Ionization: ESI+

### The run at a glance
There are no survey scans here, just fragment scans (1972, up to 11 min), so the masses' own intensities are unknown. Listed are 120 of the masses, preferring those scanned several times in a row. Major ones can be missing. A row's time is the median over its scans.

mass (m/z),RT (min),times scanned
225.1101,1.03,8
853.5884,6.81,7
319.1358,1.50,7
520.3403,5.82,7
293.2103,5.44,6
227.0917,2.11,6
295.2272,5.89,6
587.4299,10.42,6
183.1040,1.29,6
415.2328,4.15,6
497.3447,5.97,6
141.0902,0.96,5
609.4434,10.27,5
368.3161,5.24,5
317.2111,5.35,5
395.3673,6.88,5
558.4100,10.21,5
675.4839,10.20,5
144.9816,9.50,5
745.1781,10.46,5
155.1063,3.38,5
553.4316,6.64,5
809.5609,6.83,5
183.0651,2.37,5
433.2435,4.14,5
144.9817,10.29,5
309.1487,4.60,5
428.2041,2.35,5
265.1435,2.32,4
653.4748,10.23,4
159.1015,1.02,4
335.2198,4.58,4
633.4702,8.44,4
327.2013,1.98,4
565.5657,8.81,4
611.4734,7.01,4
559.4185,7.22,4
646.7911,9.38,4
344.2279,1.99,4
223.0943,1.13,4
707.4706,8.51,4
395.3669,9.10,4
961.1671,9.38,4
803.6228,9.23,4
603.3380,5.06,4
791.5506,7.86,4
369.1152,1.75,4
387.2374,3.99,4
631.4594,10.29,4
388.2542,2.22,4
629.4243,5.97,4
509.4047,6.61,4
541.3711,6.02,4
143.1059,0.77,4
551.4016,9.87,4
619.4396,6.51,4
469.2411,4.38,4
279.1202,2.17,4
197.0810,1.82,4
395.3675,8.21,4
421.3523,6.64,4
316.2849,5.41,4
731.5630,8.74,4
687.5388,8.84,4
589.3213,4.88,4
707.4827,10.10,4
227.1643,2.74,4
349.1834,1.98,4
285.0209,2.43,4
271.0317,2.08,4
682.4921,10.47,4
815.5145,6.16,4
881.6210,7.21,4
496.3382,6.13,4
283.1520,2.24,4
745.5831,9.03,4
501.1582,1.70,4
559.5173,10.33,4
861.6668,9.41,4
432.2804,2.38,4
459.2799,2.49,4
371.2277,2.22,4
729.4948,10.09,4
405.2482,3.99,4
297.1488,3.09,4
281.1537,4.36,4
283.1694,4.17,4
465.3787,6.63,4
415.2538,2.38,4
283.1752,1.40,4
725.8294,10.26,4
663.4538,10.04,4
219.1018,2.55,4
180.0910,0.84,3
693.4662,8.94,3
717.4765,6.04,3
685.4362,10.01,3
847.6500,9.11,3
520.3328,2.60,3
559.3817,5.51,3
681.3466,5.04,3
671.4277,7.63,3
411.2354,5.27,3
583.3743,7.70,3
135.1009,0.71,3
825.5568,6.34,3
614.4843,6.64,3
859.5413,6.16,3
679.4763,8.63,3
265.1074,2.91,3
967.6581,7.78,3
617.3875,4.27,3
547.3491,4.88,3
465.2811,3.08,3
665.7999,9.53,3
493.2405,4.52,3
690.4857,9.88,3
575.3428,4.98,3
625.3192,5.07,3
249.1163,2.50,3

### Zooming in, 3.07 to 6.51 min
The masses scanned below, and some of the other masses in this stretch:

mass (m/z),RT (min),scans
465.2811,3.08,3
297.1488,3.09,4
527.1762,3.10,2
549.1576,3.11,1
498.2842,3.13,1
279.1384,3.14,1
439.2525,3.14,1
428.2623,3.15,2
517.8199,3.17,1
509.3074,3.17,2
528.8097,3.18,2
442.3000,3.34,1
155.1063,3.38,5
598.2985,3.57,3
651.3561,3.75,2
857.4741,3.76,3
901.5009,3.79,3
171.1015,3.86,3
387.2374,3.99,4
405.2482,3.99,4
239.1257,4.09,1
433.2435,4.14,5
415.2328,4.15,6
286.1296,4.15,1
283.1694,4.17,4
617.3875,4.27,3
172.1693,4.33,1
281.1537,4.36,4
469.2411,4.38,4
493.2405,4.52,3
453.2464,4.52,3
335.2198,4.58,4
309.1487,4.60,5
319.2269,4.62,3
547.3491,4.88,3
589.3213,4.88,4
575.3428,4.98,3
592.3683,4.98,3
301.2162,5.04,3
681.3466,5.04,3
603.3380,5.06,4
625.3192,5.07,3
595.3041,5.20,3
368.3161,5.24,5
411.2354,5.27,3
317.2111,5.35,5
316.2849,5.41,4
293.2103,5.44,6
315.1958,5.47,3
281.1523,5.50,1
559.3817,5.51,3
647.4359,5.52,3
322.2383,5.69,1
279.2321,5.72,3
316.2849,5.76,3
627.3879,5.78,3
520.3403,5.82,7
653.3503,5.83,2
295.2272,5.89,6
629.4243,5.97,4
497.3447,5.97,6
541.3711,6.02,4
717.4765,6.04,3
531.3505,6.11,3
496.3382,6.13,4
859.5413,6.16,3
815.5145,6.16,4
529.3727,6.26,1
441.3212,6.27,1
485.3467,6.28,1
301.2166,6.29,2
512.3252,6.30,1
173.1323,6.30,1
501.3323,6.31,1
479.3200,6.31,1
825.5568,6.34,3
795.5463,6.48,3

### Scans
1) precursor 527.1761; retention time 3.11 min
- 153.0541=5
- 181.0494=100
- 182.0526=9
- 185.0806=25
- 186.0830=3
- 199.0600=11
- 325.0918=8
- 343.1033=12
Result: Tentatively COc1cc(C(=O)OCC2OC(Oc3cc(OC)c(OC)c(OC)c3)C(O)C(O)C2O)cc(OC)c1O or a related isomer (C24H30O13, [M+H]+). Class: Tannins.
Peaks: m/z 153.0541 C8H9O3+; m/z 181.0494 C9H9O4+; m/z 185.0806 C9H13O4+; m/z 199.0600 C9H11O5+; m/z 325.0918 C15H17O8+
Candidates for C24H30O13 [M+H]+, with the chance of each: COc1cc(C(=O)OCC2OC(Oc3cc(OC)c(OC)c(OC)c3)C(O)C(O)C2O)cc(OC)c1O: 0.12; COc1cc(OC)c(OC2OC(COC(=O)c3cc(OC)c(O)c(OC)c3)C(O)C(O)C2O)c(OC)c1 (in silico): 0.04; other: 0.84

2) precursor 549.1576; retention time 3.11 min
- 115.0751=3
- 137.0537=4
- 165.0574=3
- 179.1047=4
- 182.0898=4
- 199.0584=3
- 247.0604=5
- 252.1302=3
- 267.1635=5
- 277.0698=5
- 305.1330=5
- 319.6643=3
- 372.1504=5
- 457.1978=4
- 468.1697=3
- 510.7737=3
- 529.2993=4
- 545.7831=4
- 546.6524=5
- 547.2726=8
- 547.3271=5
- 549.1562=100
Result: Elutes with scan 1, and the two masses fit one molecule, C24H30O13, as [M+H]+ there and [M+Na]+ here. That would make the ion C24H30NaO13+.

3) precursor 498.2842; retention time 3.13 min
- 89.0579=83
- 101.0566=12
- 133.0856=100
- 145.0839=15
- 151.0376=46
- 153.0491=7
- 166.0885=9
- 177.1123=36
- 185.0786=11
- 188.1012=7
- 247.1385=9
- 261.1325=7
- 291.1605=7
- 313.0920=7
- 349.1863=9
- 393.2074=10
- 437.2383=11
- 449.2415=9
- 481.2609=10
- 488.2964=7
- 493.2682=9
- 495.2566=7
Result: Best ion formula, uncertain: C29H40NO6+. A better scan would help confirm this.
Peaks: m/z 151.0376 C8H7O3+; m/z 261.1325 C12H21O6+; m/z 393.2074 C28H27NO+•

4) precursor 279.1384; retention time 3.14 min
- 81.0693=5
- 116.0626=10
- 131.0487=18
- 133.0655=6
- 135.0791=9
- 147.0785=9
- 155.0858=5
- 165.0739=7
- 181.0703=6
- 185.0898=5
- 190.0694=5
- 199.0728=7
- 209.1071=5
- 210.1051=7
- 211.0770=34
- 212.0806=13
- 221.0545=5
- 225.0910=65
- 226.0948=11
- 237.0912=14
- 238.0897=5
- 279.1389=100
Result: Neutral losses: C3H6 to 237.0912. Small ions: 155.0858 C12H11+, 81.0693 C6H9+. No formula scored well. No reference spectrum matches.

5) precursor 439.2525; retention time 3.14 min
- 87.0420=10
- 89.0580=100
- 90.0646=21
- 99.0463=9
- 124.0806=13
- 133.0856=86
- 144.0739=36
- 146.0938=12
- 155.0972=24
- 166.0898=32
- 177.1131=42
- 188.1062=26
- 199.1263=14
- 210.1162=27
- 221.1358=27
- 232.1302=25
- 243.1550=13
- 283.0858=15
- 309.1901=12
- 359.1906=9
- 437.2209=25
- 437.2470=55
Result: Small ions: 133.0856 C6H13O3+. Commonly read as 133.0856 (polyethylene glycol unit), though other structures fit. No formula scored well. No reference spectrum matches.

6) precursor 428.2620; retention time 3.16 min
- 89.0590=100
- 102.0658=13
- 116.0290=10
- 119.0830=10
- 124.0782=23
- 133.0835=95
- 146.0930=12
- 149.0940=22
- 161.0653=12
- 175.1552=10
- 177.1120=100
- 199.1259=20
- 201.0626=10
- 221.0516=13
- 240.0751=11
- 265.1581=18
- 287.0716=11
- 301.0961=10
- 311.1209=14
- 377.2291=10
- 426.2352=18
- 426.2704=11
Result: Best ion formula, uncertain: C22H38NO7+. A better scan would help confirm this.
Peaks: m/z 89.0590 C4H9O2+; m/z 177.1120 C8H17O4+; m/z 201.0626 C8H11NO5+•; m/z 265.1581 C19H21O+

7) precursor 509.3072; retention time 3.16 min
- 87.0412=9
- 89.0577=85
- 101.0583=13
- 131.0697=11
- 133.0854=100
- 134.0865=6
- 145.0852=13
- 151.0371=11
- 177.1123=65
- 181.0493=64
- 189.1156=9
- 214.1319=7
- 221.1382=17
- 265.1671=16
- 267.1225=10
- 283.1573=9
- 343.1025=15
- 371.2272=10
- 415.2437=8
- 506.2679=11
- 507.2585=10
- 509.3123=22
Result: Small ions: 133.0854 C6H13O3+, 131.0697 C6H11O3+. Commonly read as 133.0854 (polyethylene glycol unit), though other structures fit. No formula scored well. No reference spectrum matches.

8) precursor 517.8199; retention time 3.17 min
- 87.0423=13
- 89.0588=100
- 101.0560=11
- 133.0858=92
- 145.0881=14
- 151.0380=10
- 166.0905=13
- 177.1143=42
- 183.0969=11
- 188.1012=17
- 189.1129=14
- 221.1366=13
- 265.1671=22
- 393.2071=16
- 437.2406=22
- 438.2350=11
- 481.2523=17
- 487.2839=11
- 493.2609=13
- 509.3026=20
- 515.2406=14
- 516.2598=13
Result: Small ions: 133.0858 C6H13O3+, 89.0588 C4H9O2+. Commonly read as 133.0858 (polyethylene glycol unit), 89.0588 (polyethylene glycol unit), though other structures fit. No formula scored well. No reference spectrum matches.

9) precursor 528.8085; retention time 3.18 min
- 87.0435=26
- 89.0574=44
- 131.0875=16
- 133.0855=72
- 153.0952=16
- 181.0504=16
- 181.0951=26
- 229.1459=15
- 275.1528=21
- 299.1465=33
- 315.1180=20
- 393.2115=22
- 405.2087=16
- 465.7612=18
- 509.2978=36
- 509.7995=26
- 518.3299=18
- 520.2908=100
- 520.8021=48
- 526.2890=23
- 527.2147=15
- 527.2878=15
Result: Small ions: 133.0855 C6H13O3+, 87.0435 C4H7O2+. Commonly read as 133.0855 (polyethylene glycol unit), though other structures fit. No formula scored well. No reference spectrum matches.

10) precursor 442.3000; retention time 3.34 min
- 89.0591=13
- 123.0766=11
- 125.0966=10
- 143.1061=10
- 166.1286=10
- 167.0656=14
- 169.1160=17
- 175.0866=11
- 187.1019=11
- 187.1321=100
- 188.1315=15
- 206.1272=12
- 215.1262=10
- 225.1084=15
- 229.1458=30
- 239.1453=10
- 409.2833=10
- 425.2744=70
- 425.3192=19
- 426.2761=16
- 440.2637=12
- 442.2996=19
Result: Small ions: 143.1061 C8H15O2+, 89.0591 C4H9O2+. No formula scored well. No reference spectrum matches.

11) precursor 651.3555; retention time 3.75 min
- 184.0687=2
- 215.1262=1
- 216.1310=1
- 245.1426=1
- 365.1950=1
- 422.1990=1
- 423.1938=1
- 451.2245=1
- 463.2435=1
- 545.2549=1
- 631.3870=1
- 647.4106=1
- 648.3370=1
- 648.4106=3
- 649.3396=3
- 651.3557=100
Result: Composition C29H56NaO14+; not identified further. This ion alone may not settle the call.

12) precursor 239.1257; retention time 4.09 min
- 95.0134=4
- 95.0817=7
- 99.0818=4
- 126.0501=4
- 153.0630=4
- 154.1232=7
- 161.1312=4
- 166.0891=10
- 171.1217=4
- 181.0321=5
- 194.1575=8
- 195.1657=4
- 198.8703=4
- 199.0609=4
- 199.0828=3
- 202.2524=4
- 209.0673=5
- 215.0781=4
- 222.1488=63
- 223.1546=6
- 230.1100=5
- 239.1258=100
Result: Composition C11H20NaO4+; not identified further. This ion alone may not settle the call.

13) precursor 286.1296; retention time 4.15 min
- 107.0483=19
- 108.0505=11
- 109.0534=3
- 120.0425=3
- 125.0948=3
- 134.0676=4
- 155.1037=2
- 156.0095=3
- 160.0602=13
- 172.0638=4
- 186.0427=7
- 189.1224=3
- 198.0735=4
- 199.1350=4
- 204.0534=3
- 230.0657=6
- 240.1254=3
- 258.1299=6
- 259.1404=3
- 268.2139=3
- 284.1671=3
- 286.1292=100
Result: Neutral losses: C4H8 to 230.0657. No formula scored well. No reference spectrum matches.

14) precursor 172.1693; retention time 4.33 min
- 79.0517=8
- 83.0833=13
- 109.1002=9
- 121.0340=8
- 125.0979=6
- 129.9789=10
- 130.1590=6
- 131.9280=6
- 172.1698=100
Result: Likely formula C10H21NO ([M+H]+, ion C10H22NO+).

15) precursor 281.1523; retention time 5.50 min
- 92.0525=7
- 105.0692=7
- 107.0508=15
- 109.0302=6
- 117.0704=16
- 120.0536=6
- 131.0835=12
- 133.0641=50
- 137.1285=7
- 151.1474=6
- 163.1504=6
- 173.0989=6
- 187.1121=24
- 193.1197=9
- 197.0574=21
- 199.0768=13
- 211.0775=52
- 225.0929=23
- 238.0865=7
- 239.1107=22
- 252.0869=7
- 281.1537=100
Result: Best ion formula, uncertain: C19H21O2+. A better scan would help confirm this.

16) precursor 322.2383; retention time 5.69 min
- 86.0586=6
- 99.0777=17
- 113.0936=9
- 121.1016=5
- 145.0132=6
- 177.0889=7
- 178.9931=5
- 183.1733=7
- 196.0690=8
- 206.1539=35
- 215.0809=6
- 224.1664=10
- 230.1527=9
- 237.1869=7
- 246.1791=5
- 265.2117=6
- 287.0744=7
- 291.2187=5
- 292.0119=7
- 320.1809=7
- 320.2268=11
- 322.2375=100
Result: Best ion formula, uncertain: C19H32NO3+.

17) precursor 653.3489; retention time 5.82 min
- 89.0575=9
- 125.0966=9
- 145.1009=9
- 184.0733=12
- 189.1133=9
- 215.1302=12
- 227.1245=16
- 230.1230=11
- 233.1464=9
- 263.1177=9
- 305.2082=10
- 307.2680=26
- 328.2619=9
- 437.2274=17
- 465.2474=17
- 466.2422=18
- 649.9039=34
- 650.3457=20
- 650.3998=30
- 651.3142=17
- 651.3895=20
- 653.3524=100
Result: Small ions: 145.1009 C11H13+. No formula scored well. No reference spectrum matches.

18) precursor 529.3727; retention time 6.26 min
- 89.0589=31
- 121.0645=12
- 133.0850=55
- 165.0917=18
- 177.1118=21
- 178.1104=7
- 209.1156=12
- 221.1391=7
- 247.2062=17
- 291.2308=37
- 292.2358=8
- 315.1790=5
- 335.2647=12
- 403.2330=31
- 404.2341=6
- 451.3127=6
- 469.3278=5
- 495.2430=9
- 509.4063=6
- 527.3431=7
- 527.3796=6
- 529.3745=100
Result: Likely formula C29H52O8 ([M+H]+, ion C29H53O8+).
Peaks: m/z 121.0645 C8H9O+; m/z 209.1156 C12H17O3+; m/z 291.2308 C19H31O2+; m/z 315.1790 C16H27O6+; m/z 403.2330 C20H35O8+; m/z 529.3745 precursor
Candidates for C29H52O8 [M+H]+, with the chance of each: CCCCCCC(C)(C)c1ccc(OCCOCCOCCOCCOCCOCCOCCO)cc1: 0.09; CCCCCCCCCc1ccc(OCCOCCOCCOCCOCCOCCOCCO)cc1: 0.08; other: 0.83

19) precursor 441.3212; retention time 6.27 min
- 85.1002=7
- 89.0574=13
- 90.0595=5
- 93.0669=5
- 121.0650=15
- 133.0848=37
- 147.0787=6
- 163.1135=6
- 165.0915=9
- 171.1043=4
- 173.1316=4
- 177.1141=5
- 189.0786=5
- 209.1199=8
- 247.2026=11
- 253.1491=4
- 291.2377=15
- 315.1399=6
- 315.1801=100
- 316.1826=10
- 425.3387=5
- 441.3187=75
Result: Best ion formula, uncertain: C25H45O6+. A better scan would help confirm this.
Peaks: m/z 85.1002 C6H13+; m/z 121.0650 C8H9O+; m/z 165.0915 C10H13O2+; m/z 173.1316 C13H17+; m/z 315.1801 C16H27O6+; m/z 441.3187 precursor
Candidates for C25H44O6 [M+H]+, with the chance of each: CCCCCCCCCc1ccc(OCCOCCOCCOCCOCCO)cc1: 0.25; CCCCCCCCCOCCOCCOCCOCCOCCOc1ccccc1: 0.05; CCCCCCCCCc1ccccc1OCCOCCOCCOCCOCCO: 0.04; other: 0.66

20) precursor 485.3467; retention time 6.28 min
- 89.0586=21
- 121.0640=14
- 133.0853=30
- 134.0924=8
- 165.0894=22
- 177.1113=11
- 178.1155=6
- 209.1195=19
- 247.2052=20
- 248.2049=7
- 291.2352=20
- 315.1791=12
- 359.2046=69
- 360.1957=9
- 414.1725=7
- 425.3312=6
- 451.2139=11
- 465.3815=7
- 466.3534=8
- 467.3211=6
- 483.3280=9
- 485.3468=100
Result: Tentatively CCCCCCCCCc1ccc(OCCOCCOCCOCCOCCOCCO)cc1 or a related isomer (C27H48O7, [M+H]+). A better scan would help confirm this.
Peaks: m/z 121.0640 C8H9O+; m/z 247.2052 C17H27O+; m/z 315.1791 C16H27O6+; m/z 359.2046 C18H31O7+; m/z 485.3468 precursor
Candidates for C27H48O7 [M+H]+, with the chance of each: CCCCCCCCCc1ccc(OCCOCCOCCOCCOCCOCCO)cc1: 0.11; CCCCCCC(C)(C)c1ccc(OCCOCCOCCOCCOCCOCCO)cc1: 0.10; other: 0.79

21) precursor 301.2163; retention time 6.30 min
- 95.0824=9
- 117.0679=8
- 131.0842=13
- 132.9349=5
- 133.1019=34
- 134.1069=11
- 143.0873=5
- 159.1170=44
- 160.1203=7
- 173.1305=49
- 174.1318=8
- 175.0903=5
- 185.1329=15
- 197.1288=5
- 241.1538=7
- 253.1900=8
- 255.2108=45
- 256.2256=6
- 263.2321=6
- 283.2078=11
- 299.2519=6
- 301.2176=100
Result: Neutral losses: CH2O2 to 255.2108. Small ions: 159.1170 C12H15+. No formula scored well. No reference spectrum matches.

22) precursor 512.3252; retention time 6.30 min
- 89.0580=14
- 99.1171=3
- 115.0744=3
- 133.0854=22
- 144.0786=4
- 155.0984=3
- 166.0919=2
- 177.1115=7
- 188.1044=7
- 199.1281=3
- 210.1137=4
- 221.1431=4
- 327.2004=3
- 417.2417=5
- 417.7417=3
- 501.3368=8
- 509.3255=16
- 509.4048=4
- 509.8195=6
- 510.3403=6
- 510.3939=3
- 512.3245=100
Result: Small ions: 133.0854 C6H13O3+, 99.1171 C7H15+. Commonly read as 133.0854 (polyethylene glycol unit), though other structures fit. No formula scored well. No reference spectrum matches.

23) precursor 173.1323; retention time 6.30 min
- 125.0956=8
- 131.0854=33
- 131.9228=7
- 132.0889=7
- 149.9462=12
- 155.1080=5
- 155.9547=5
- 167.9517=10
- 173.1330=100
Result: Best ion formula, uncertain: C13H17+.

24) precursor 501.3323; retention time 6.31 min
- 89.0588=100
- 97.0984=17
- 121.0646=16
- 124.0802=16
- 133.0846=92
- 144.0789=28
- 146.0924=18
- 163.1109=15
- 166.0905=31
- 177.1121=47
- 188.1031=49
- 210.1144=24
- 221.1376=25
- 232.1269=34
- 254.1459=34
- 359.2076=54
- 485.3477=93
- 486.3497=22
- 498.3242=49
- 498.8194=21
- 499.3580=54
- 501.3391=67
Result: Small ions: 121.0646 C8H9O+, 89.0588 C4H9O2+. Commonly read as 89.0588 (polyethylene glycol unit), though other structures fit. No formula scored well. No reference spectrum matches.

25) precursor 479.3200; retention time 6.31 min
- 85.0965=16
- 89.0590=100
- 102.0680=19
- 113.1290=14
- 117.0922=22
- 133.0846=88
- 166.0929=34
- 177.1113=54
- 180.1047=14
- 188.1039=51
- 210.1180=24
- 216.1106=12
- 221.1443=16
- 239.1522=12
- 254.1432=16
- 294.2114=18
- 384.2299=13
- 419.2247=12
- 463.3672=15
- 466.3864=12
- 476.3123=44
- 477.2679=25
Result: Small ions: 89.0590 C4H9O2+. Commonly read as 89.0590 (polyethylene glycol unit), though other structures fit. No formula scored well. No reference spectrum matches.

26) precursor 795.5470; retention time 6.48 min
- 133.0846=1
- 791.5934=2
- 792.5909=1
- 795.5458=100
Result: Best ion formula, uncertain: C39H80NaO14+. This ion alone may not settle the call.

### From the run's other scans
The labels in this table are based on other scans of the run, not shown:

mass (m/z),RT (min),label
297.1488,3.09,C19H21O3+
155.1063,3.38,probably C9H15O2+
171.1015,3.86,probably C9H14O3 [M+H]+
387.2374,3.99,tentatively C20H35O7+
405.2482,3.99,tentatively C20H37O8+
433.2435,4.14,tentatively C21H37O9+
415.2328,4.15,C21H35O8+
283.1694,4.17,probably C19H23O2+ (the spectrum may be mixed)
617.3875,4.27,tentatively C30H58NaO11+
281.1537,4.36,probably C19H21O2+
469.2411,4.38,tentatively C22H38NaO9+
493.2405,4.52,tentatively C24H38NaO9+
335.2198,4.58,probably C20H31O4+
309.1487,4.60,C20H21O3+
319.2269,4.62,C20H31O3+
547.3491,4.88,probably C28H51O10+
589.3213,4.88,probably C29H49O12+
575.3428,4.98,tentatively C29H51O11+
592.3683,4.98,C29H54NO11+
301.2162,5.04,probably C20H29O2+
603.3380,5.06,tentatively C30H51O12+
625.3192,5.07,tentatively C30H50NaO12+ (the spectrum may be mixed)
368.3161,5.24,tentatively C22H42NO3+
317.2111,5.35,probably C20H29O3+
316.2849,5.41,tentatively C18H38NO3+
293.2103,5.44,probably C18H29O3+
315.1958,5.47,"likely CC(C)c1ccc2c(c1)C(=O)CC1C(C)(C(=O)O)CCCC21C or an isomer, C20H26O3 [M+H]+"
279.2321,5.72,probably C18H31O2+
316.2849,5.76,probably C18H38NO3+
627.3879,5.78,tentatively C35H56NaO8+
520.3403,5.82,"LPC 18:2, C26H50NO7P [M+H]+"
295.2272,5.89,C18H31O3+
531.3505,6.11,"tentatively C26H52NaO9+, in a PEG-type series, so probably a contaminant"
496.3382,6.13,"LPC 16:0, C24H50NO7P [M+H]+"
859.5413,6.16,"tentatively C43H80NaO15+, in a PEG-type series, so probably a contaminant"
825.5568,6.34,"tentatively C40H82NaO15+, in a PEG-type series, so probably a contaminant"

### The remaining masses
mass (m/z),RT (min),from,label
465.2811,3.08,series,"probably a PEG-type polymer or detergent, one of a series with steps of C2H4O"
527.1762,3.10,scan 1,"tentatively COc1cc(C(=O)OCC2OC(Oc3cc(OC)c(OC)c(OC)c3)C(O)C(O)C2O)cc(OC)c1O or an isomer, C24H30O13 [M+H]+"
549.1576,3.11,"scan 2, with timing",probably [M+Na]+ of the molecule that gives 527.1762 (C24H30O13)
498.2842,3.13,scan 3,"tentatively C29H40NO6+, in a PEG-type series, so probably a contaminant"
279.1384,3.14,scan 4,unknown
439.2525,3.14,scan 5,unknown
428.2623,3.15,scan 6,"tentatively C22H38NO7+, in a PEG-type series, so probably a contaminant"
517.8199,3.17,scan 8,unknown
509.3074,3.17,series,"probably a PEG-type polymer or detergent, one of a series with steps of C2H4O"
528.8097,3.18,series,"probably a PEG-type polymer or detergent, one of a series with steps of C2H4O"
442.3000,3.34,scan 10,unknown
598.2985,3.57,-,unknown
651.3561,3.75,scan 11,probably C29H56NaO14+
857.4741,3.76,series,"probably a PEG-type polymer or detergent, one of a series with steps of C2H4O"
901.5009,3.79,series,"probably a PEG-type polymer or detergent, one of a series with steps of C2H4O"
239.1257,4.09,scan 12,probably C11H20NaO4+
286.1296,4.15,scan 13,unknown
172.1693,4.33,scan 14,probably C10H21NO [M+H]+
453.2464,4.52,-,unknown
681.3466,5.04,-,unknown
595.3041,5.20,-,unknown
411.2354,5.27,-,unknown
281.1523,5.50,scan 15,tentatively C19H21O2+
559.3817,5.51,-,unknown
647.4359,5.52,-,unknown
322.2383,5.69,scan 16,tentatively C19H32NO3+
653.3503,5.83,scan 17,unknown
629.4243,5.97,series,"probably a PEG-type polymer or detergent, one of a series with steps of C2H4O"
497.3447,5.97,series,"probably a PEG-type polymer or detergent, one of a series with steps of C2H4O"
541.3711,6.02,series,"probably a PEG-type polymer or detergent, one of a series with steps of C2H4O"
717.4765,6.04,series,"probably a PEG-type polymer or detergent, one of a series with steps of C2H4O"
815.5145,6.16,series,"probably a PEG-type polymer or detergent, one of a series with steps of C2H4O"
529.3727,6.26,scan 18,probably C29H52O8 [M+H]+
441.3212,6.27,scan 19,tentatively C25H45O6+
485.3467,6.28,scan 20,"tentatively CCCCCCCCCc1ccc(OCCOCCOCCOCCOCCOCCO)cc1 or an isomer, C27H48O7 [M+H]+, usually a lab contaminant"
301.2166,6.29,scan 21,unknown
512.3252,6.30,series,"probably a PEG-type polymer or detergent, one of a series with steps of C2H4O"
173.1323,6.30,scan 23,tentatively C13H17+
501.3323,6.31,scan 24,unknown
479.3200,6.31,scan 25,unknown
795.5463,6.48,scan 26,tentatively C39H80NaO14+

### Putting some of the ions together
- At 3.10 min, 2 masses probably come from one molecule, tentatively COc1cc(C(=O)OCC2OC(Oc3cc(OC)c(OC)c(OC)c3)C(O)C(O)C2O)cc(OC)c1O or an isomer (C24H30O13): 527.1762 [M+H]+ and 549.1576 [M+Na]+.